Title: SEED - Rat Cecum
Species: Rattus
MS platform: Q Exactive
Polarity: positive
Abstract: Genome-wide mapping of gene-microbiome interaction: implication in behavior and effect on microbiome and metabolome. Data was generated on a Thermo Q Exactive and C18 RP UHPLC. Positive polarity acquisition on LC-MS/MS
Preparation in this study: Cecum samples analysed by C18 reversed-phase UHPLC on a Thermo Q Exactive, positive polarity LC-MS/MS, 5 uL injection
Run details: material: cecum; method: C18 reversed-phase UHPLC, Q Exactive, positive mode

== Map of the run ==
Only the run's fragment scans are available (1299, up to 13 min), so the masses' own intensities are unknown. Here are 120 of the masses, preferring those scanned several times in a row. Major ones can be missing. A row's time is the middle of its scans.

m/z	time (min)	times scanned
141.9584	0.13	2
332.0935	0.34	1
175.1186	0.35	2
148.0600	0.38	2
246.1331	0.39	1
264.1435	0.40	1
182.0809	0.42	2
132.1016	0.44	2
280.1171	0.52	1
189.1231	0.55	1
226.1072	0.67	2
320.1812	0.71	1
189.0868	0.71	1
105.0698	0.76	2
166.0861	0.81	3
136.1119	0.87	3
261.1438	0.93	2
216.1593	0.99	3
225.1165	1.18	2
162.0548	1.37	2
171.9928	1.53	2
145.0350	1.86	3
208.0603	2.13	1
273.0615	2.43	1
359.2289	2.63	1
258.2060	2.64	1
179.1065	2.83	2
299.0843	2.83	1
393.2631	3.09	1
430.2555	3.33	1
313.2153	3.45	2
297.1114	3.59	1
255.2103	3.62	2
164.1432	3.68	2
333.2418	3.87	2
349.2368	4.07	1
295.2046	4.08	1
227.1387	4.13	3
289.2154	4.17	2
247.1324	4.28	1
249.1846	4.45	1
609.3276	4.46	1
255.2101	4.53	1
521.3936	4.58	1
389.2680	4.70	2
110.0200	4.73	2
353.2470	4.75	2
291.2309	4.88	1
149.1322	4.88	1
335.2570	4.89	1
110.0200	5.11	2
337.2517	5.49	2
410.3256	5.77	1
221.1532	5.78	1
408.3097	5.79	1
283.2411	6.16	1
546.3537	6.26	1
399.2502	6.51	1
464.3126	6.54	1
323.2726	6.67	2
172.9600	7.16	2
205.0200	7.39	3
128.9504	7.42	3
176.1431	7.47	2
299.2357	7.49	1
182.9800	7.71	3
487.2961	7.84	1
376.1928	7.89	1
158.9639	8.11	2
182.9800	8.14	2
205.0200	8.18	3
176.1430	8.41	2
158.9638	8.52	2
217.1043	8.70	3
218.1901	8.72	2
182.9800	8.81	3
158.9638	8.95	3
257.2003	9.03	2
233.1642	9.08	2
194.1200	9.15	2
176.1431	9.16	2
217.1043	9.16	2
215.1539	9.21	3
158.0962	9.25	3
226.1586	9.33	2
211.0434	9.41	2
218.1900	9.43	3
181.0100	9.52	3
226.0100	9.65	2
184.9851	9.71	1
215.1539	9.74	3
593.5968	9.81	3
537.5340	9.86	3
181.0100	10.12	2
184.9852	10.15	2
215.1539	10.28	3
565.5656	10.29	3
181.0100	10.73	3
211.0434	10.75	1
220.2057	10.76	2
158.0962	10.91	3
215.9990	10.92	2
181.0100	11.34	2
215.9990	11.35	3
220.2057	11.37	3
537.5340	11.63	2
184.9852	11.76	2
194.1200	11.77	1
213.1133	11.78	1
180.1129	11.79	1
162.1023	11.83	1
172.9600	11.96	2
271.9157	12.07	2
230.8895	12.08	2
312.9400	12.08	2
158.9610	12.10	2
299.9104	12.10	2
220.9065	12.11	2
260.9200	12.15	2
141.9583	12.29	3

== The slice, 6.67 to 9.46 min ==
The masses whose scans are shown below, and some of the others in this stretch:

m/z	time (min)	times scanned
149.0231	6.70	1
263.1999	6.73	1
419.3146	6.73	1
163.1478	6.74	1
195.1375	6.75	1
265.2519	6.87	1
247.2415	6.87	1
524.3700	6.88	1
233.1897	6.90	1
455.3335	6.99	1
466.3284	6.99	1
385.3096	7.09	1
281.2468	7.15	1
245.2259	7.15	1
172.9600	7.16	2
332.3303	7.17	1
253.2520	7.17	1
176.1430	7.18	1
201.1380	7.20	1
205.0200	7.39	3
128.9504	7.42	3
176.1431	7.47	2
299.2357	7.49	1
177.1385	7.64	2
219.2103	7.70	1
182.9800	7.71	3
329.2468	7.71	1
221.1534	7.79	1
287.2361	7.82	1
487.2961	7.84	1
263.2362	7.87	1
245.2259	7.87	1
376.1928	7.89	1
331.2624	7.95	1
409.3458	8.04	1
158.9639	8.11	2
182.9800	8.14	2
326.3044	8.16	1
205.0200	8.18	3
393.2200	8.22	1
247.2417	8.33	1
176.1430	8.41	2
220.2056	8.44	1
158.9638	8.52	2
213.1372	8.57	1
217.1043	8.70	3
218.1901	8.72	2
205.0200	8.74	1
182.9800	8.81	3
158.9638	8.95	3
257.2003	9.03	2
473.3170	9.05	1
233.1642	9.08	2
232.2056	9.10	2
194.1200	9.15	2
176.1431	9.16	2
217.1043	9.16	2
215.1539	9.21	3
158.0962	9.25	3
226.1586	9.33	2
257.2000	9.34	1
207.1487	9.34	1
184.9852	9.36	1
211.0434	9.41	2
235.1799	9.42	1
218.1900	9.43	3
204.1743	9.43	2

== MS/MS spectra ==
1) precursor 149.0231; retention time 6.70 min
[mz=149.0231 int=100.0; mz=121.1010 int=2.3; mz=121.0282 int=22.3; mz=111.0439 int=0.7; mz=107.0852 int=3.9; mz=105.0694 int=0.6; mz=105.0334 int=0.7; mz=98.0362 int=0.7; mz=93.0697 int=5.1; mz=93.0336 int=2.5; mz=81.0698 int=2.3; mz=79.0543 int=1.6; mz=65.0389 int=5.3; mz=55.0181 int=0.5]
Composition C8H5O3+; not identified further. (p = 1.00).
Peaks: 65.0389 C5H5+ loss of C3O3; 93.0336 C6H5O+ loss of C2O2; 121.0282 C7H5O2+ loss of CO; 149.0231 C8H5O3+ (precursor)

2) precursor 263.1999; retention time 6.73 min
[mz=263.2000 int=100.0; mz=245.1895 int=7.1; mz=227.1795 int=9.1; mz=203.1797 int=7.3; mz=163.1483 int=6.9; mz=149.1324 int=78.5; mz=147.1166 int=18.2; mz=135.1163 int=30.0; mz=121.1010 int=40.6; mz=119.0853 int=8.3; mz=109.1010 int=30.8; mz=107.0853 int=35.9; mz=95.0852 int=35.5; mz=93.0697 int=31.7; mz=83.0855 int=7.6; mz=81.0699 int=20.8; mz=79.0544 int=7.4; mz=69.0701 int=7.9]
Composition C17H27O2+; not identified further. (p = 1.00).
Peaks: 69.0701 C5H9+; 79.0544 C6H7+; 81.0699 C6H9+; 83.0855 C6H11+; 93.0697 C7H9+; 95.0852 C7H11+; 107.0853 C8H11+; 109.1010 C8H13+; 119.0853 C9H11+; 121.1010 C9H13+; 135.1163 C10H15+; 147.1166 C11H15+; 149.1324 C11H17+; 163.1483 C12H19+; 203.1797 C15H23+ loss of C2H4O2; 227.1795 C17H23+ loss of 2 H2O; 245.1895 C17H25O+ loss of H2O; 263.2000 C17H27O2+ (precursor)

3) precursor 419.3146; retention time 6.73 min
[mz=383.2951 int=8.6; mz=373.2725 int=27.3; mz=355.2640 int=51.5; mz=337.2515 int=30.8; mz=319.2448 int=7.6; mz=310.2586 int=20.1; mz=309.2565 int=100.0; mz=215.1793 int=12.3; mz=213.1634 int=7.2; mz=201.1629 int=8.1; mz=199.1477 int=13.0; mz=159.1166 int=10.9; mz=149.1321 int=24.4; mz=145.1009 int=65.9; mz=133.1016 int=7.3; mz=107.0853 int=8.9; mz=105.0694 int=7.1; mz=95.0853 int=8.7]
C26H43O4+; most likely C26H42O4 as [M+H]+. No structure assigned. (p = 0.96).
Peaks: 95.0853 C7H11+; 105.0694 C8H9+; 107.0853 C8H11+; 133.1016 C10H13+; 145.1009 C11H13+; 149.1321 C11H17+; 159.1166 C12H15+; 199.1477 C15H19+; 201.1629 C15H21+; 213.1634 C16H21+; 215.1793 C16H23+; 309.2565 C23H33+; 337.2515 C24H33O+; 373.2725 C24H37O3+ loss of C2H6O; 383.2951 C26H39O2+ loss of 2 H2O
Possible structures for C26H42O4 [M+H]+ (probability): 0.12 CCOC(=O)CCC(C)C1CCC2C3CCC4CC(O)CCC4(C)C3CC(=O)C12C (in silico); 0.04 COC(=O)CCC(C)C1CCC2C3CCC4CC(OC)CCC4(C)C3CC(=O)C12C; 0.84 other

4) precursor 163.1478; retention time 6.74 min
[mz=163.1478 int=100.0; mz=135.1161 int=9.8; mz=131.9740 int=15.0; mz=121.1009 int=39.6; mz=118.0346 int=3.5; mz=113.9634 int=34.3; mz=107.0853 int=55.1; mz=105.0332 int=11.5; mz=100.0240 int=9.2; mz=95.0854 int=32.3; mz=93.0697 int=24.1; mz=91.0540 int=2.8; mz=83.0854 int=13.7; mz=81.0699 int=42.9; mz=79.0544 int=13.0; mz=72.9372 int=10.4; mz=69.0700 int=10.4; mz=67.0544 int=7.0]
Composition C12H19+; not identified further. (p = 0.99).
Peaks: 67.0544 C5H7+ loss of C7H12; 69.0700 C5H9+ loss of C7H10; 79.0544 C6H7+ loss of C6H12; 81.0699 C6H9+ loss of C6H10; 83.0854 C6H11+ loss of C6H8; 91.0540 C7H7+ loss of C5H12; 93.0697 C7H9+ loss of C5H10; 95.0854 C7H11+ loss of C5H8; 107.0853 C8H11+ loss of C4H8; 121.1009 C9H13+ loss of C3H6; 135.1161 C10H15+ loss of C2H4; 163.1478 C12H19+ (precursor)

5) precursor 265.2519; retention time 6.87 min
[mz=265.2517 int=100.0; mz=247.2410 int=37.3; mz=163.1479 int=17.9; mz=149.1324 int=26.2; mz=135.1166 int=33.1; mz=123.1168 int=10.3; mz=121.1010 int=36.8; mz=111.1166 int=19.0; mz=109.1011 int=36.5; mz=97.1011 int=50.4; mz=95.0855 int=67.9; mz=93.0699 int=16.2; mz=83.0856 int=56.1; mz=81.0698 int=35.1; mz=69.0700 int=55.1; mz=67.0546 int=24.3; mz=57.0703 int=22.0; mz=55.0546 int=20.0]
C18H34O2, seen as [M+H-H2O]+: FA 18:1. Double-bond position and branching are not determined.
Peaks: 55.0546 C4H7+; 57.0703 C4H9+; 67.0546 C5H7+; 69.0700 C5H9+; 81.0698 C6H9+; 83.0856 C6H11+; 93.0699 C7H9+; 95.0855 C7H11+; 97.1011 C7H13+; 109.1011 C8H13+; 111.1166 C8H15+; 121.1010 C9H13+; 123.1168 C9H15+; 135.1166 C10H15+; 149.1324 C11H17+; 163.1479 C12H19+; 247.2410 C18H31+ loss of H2O; 265.2517 C18H33O+ (precursor)

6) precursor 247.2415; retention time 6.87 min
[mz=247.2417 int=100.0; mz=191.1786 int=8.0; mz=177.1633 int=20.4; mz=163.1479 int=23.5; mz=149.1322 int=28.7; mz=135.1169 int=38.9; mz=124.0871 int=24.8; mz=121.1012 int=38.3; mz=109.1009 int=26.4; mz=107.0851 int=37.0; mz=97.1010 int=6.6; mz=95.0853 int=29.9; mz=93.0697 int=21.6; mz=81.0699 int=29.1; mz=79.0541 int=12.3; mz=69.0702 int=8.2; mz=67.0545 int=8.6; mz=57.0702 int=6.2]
Elutes with scan 5, and together they fit one molecule, C18H34O2, as [M+H-H2O]+ there and [M+H-2H2O]+ here. So this ion is probably C18H31+.
Peaks: 57.0702 C4H9+; 67.0545 C5H7+; 69.0702 C5H9+; 79.0541 C6H7+; 81.0699 C6H9+; 93.0697 C7H9+; 95.0853 C7H11+; 97.1010 C7H13+; 107.0851 C8H11+; 109.1009 C8H13+; 121.1012 C9H13+; 135.1169 C10H15+; 149.1322 C11H17+ loss of C7H14; 163.1479 C12H19+ loss of C6H12; 177.1633 C13H21+ loss of C5H10; 191.1786 C14H23+ loss of C4H8; 247.2417 C18H31+ (precursor)

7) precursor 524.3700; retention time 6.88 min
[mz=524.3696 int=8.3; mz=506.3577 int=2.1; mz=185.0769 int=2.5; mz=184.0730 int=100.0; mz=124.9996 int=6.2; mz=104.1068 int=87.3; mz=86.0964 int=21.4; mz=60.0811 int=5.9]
lysophosphatidylcholine; LPC 18:0; C26H54NO7P; [M+H]+. Branching and the place of the chain on the backbone are not determined.
Peaks: 60.0811 C3H10N+; 86.0964 C5H12N+; 104.1068 C5H14NO+; 124.9996 C2H6O4P+; 184.0730 C5H15NO4P+; 524.3696 C26H55NO7P+ (precursor)

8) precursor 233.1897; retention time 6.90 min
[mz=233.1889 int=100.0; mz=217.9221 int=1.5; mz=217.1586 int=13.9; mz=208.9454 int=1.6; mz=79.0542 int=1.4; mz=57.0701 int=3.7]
Composition C16H25O+; not identified further. (p = 0.96).
Peaks: 57.0701 C4H9+; 79.0542 C6H7+; 217.1586 C15H21O+ loss of CH4; 233.1889 C16H25O+ (precursor)

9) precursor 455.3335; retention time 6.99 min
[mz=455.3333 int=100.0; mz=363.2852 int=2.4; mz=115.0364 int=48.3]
Composition C24H48NaO6+; not identified further. (p = 0.96).
Peaks: 115.0364 C3H8NaO3+; 363.2852 C21H40NaO3+ loss of C3H8O3; 455.3333 C24H48NaO6+ (precursor)

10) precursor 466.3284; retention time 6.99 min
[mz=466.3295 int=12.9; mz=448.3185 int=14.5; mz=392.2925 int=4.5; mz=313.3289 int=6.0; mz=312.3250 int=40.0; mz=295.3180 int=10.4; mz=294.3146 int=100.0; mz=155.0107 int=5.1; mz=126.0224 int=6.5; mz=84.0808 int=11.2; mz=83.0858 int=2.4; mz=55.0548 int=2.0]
C23H49NO6P+; most likely C23H48NO6P as [M+H]+. No structure assigned. (p = 0.98).
Peaks: 84.0808 C5H10N+; 155.0107 C3H8O5P+; 294.3146 C20H40N+; 312.3250 C20H42NO+; 392.2925 C20H43NO4P+ loss of C3H6O2; 448.3185 C23H47NO5P+ loss of H2O; 466.3295 C23H49NO6P+ (precursor)
Possible structures for C23H48NO6P [M+H]+ (probability): 0.15 CCCCCCCCC=CCCCCCCCCNCCOP(=O)(O)OCC(O)CO (in silico); 0.85 other

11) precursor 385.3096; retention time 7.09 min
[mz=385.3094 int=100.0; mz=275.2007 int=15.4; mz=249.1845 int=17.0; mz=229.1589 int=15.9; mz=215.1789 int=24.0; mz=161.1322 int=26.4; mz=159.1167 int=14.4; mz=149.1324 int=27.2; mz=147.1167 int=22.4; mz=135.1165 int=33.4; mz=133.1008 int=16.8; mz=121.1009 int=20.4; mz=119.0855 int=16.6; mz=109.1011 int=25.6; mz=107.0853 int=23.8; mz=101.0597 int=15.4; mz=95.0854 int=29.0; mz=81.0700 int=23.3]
Composition C26H41O2+; not identified further. (p = 1.00).
Peaks: 81.0700 C6H9+; 95.0854 C7H11+; 101.0597 C5H9O2+; 107.0853 C8H11+; 109.1011 C8H13+; 119.0855 C9H11+; 121.1009 C9H13+; 133.1008 C10H13+; 135.1165 C10H15+; 147.1167 C11H15+; 149.1324 C11H17+; 159.1167 C12H15+; 161.1322 C12H17+; 215.1789 C16H23+; 229.1589 C16H21O+; 249.1845 C16H25O2+; 275.2007 C18H27O2+; 385.3094 C26H41O2+ (precursor)

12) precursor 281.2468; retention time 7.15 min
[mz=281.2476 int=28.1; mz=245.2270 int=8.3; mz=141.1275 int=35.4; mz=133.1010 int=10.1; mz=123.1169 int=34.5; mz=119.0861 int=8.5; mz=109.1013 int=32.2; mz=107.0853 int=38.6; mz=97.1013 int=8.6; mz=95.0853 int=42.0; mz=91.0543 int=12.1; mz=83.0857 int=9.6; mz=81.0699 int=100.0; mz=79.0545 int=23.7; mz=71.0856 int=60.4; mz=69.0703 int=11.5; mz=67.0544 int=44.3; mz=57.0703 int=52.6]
Composition C18H33O2+; not identified further. (p = 1.00).
Peaks: 57.0703 C4H9+; 67.0544 C5H7+; 69.0703 C5H9+; 71.0856 C5H11+; 79.0545 C6H7+; 81.0699 C6H9+; 83.0857 C6H11+; 91.0543 C7H7+; 95.0853 C7H11+; 97.1013 C7H13+; 107.0853 C8H11+; 109.1013 C8H13+; 119.0861 C9H11+; 123.1169 C9H15+; 133.1010 C10H13+; 141.1275 C9H17O+; 281.2476 C18H33O2+ (precursor)

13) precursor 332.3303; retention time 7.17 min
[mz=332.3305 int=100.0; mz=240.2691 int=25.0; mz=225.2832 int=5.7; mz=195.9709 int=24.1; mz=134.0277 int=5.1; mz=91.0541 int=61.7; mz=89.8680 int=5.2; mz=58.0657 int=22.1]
[M]+ of C23H42N: Benzyl-dimethyl-tetradecylammonium, CCCCCCCCCCCCCC[N+](C)(C)Cc1ccccc1, or an isomer much like it. (p = 0.95). Class: Benzene and substituted derivatives.
Peaks: 58.0657 C3H8N+; 91.0541 C7H7+; 240.2691 C16H34N+ loss of C7H8; 332.3305 C23H42N+ (precursor)

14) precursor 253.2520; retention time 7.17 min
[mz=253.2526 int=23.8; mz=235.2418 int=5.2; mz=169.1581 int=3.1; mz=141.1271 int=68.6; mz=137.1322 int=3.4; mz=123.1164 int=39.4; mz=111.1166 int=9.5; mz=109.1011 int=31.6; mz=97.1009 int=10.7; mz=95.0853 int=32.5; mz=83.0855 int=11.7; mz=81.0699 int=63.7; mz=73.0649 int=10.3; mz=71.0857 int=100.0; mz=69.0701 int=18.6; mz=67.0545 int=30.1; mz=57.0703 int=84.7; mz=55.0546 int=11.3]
Composition C17H33O+; not identified further. (p = 1.00).
Peaks: 55.0546 C4H7+; 57.0703 C4H9+; 67.0545 C5H7+; 69.0701 C5H9+; 71.0857 C5H11+; 73.0649 C4H9O+; 81.0699 C6H9+; 83.0855 C6H11+; 95.0853 C7H11+; 97.1009 C7H13+; 109.1011 C8H13+; 111.1166 C8H15+; 123.1164 C9H15+; 141.1271 C9H17O+; 235.2418 C17H31+ loss of H2O; 253.2526 C17H33O+ (precursor)

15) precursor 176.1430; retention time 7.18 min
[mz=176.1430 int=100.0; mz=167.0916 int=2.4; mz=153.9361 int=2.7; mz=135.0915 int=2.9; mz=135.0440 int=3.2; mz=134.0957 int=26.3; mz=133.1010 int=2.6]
Composition C12H18N+; not identified further. (p = 1.00).
Peaks: 133.1010 C10H13+ loss of C2H5N; 134.0957 C9H12N+ loss of C3H6; 176.1430 C12H18N+ (precursor)

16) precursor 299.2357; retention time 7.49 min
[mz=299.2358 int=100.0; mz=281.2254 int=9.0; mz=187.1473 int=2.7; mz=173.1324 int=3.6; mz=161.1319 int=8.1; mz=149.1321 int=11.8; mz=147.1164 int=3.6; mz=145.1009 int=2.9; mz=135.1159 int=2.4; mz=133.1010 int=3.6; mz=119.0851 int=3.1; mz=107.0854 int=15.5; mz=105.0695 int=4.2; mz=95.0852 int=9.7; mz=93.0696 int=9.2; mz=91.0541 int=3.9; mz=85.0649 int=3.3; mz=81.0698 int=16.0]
Composition C21H31O+; not identified further. (p = 1.00).
Peaks: 81.0698 C6H9+; 85.0649 C5H9O+; 91.0541 C7H7+; 93.0696 C7H9+; 95.0852 C7H11+; 105.0695 C8H9+; 107.0854 C8H11+; 119.0851 C9H11+; 133.1010 C10H13+; 135.1159 C10H15+; 145.1009 C11H13+; 147.1164 C11H15+; 149.1321 C11H17+; 161.1319 C12H17+; 173.1324 C13H17+; 187.1473 C14H19+; 281.2254 C21H29+ loss of H2O; 299.2358 C21H31O+ (precursor)

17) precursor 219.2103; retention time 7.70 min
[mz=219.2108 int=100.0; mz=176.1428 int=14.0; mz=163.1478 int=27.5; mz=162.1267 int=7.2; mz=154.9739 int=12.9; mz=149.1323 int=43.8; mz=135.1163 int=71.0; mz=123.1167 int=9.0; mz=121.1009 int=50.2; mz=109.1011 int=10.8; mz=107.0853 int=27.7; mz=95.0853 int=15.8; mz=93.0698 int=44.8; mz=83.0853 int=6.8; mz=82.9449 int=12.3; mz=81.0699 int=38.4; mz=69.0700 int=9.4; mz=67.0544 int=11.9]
Composition C16H27+; not identified further. (p = 1.00).
Peaks: 67.0544 C5H7+; 69.0700 C5H9+; 81.0699 C6H9+; 83.0853 C6H11+; 93.0698 C7H9+; 95.0853 C7H11+; 107.0853 C8H11+; 109.1011 C8H13+; 121.1009 C9H13+ loss of C7H14; 123.1167 C9H15+ loss of C7H12; 135.1163 C10H15+ loss of C6H12; 149.1323 C11H17+ loss of C5H10; 163.1478 C12H19+ loss of C4H8; 219.2108 C16H27+ (precursor)

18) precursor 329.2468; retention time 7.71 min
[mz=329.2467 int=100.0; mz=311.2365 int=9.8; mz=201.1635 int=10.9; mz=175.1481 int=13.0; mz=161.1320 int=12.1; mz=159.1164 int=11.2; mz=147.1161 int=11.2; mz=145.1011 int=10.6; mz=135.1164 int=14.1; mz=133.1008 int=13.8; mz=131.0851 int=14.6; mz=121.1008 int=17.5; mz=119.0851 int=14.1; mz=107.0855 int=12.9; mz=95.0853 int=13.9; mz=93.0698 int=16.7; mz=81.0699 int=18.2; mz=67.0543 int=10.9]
Composition C22H33O2+; not identified further. (p = 1.00).
Peaks: 67.0543 C5H7+; 81.0699 C6H9+; 93.0698 C7H9+; 95.0853 C7H11+; 107.0855 C8H11+; 119.0851 C9H11+; 121.1008 C9H13+; 131.0851 C10H11+; 133.1008 C10H13+; 135.1164 C10H15+; 145.1011 C11H13+; 147.1161 C11H15+; 159.1164 C12H15+; 161.1320 C12H17+; 175.1481 C13H19+; 201.1635 C15H21+; 311.2365 C22H31O+ loss of H2O; 329.2467 C22H33O2+ (precursor)

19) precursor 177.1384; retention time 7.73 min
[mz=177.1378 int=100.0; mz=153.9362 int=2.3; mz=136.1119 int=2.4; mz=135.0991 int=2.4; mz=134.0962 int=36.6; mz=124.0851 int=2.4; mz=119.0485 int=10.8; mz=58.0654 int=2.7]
C11H17N2+; most likely C11H16N2 as [M+H]+. No structure assigned. (p = 0.90).
Peaks: 58.0654 C3H8N+; 134.0962 C9H12N+ loss of C2H5N; 136.1119 C9H14N+ loss of C2H3N; 177.1378 C11H17N2+ (precursor)
Possible structures for C11H16N2 [M+H]+ (probability): 0.20 1-(3-Methylphenyl)piperazine, Cc1cccc(N2CCNCC2)c1; 0.05 1-(4-methylphenyl)piperazine, Cc1ccc(N2CCNCC2)cc1; 0.03 Ortho-Methylphenylpiperazine, Cc1ccccc1N1CCNCC1; 0.03 1-methyl-3-phenylpiperazine, CN1CCNC(c2ccccc2)C1; 0.69 other

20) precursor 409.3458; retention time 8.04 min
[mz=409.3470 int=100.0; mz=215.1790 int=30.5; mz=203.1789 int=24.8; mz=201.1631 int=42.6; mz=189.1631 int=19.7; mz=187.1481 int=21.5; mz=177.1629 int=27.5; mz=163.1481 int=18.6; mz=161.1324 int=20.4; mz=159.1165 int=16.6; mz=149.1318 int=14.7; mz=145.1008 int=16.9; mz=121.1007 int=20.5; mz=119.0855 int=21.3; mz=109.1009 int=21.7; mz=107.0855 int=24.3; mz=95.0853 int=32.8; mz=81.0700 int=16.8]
Composition C29H45O+; not identified further. (p = 1.00).
Peaks: 81.0700 C6H9+; 95.0853 C7H11+; 107.0855 C8H11+; 109.1009 C8H13+; 119.0855 C9H11+; 121.1007 C9H13+; 145.1008 C11H13+; 149.1318 C11H17+; 159.1165 C12H15+; 161.1324 C12H17+; 163.1481 C12H19+; 177.1629 C13H21+; 187.1481 C14H19+; 189.1631 C14H21+; 201.1631 C15H21+; 203.1789 C15H23+; 215.1790 C16H23+; 409.3470 C29H45O+ (precursor)

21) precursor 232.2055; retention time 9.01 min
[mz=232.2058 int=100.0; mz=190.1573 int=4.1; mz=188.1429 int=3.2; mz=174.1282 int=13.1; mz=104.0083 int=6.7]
Composition C16H26N+; not identified further. (p = 0.99).
Peaks: 174.1282 C12H16N+ loss of C4H10; 188.1429 C13H18N+ loss of C3H8; 232.2058 C16H26N+ (precursor)

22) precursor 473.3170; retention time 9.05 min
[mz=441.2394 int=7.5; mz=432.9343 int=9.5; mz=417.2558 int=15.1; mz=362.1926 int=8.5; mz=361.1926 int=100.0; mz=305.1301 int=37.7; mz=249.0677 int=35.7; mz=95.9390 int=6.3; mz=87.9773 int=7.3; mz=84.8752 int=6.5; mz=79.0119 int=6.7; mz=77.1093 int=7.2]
C29H46O3P+; most likely C29H45O3P as [M+H]+. No structure assigned. (p = 0.91).
Peaks: 249.0677 C13H14O3P+; 305.1301 C17H22O3P+; 361.1926 C21H30O3P+; 417.2558 C25H38O3P+ loss of C4H8
Possible structures for C29H45O3P [M+H]+ (probability): 0.25 CC(C)(C)c1ccc(OP(C)(=O)Oc2ccc(C(C)(C)C)cc2C(C)(C)C)c(C(C)(C)C)c1; 0.14 bis(2,4-ditert-butylphenyl) methyl phosphite, COP(Oc1ccc(C(C)(C)C)cc1C(C)(C)C)Oc1ccc(C(C)(C)C)cc1C(C)(C)C; 0.11 Cc1cc(C(C)(C)C)c(OP(O)Oc2ccc(C(C)(C)C)cc2C(C)(C)C)c(C(C)(C)C)c1; 0.50 other

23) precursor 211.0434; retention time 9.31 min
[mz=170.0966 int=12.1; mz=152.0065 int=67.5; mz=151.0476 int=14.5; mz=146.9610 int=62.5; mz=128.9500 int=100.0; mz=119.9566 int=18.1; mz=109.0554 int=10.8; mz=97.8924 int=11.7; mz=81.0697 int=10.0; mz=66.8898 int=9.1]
Likely inorganic or metal-containing ion. (p = 0.80)

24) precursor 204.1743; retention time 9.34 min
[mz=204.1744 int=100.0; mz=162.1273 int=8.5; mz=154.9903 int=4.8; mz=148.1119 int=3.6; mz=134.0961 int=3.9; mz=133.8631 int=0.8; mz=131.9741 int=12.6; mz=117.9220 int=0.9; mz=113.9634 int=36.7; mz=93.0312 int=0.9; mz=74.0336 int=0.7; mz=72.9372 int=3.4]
Tentative composition C14H22N+. A better scan would help confirm this.

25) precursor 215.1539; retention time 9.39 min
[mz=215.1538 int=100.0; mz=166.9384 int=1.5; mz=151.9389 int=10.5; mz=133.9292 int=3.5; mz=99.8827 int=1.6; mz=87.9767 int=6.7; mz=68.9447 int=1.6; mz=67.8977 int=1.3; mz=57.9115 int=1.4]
Likely inorganic or metal-containing ion. (p = 0.80)

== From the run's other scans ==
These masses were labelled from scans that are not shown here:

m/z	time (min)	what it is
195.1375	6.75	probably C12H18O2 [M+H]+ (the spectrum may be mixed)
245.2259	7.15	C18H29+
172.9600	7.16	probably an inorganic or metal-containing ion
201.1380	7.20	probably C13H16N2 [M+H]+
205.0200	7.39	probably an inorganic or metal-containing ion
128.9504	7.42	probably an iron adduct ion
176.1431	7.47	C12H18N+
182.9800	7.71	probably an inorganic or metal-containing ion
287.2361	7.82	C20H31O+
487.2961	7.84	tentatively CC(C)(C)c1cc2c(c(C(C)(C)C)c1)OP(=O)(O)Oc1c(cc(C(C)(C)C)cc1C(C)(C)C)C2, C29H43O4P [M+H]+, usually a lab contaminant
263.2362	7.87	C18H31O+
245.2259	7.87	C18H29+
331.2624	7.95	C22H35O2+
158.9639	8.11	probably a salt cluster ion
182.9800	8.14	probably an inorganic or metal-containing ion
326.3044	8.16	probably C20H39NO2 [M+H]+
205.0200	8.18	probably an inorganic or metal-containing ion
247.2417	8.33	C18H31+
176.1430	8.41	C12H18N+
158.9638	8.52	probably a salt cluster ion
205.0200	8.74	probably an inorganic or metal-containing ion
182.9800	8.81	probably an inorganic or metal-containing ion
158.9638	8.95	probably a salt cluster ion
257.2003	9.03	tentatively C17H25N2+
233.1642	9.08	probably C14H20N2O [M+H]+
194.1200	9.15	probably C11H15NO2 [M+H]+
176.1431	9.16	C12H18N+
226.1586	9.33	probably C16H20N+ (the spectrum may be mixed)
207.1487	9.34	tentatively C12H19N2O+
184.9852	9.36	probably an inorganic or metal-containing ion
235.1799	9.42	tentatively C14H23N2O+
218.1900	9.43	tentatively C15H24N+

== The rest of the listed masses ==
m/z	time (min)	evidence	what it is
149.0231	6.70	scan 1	C8H5O3+
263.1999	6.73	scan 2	C17H27O2+
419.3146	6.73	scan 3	probably C26H42O4 [M+H]+
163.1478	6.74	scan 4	C12H19+
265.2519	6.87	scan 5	putatively FA 18:1, C18H34O2 [M+H-H2O]+
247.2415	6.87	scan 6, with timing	probably [M+H-2H2O]+ of the molecule that gives 265.2519 (putatively FA 18:1)
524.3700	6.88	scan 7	LPC 18:0, C26H54NO7P [M+H]+
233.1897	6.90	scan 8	C16H25O+
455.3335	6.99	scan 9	C24H48NaO6+
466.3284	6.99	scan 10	probably C23H48NO6P [M+H]+
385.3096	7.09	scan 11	C26H41O2+
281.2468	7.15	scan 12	C18H33O2+
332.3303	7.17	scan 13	Benzyl-dimethyl-tetradecylammonium or an isomer, C23H42N [M]+, usually a lab contaminant
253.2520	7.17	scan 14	C17H33O+
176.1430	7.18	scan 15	C12H18N+
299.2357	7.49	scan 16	C21H31O+
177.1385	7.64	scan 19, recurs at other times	probably C11H16N2 [M+H]+ (perhaps background, or a peak's tail)
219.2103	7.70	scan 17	C16H27+
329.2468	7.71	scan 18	C22H33O2+
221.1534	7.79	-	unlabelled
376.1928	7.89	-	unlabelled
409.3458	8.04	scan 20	C29H45O+
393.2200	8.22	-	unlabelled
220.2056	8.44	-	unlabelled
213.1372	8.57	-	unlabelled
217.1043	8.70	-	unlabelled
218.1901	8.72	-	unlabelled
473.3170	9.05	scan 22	probably C29H45O3P [M+H]+
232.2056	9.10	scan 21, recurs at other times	C16H26N+ (perhaps background, or a peak's tail)
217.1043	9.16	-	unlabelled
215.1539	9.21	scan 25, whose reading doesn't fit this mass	unlabelled
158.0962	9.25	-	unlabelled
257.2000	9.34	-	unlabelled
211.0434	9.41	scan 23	probably an inorganic or metal-containing ion
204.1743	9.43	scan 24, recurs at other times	tentatively C14H22N+ (perhaps background, or a peak's tail)

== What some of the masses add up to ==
- At 6.87 min, 2 masses probably come from one molecule, putatively FA 18:1 (C18H34O2): 265.2519 [M+H-H2O]+ and 247.2415 [M+H-2H2O]+.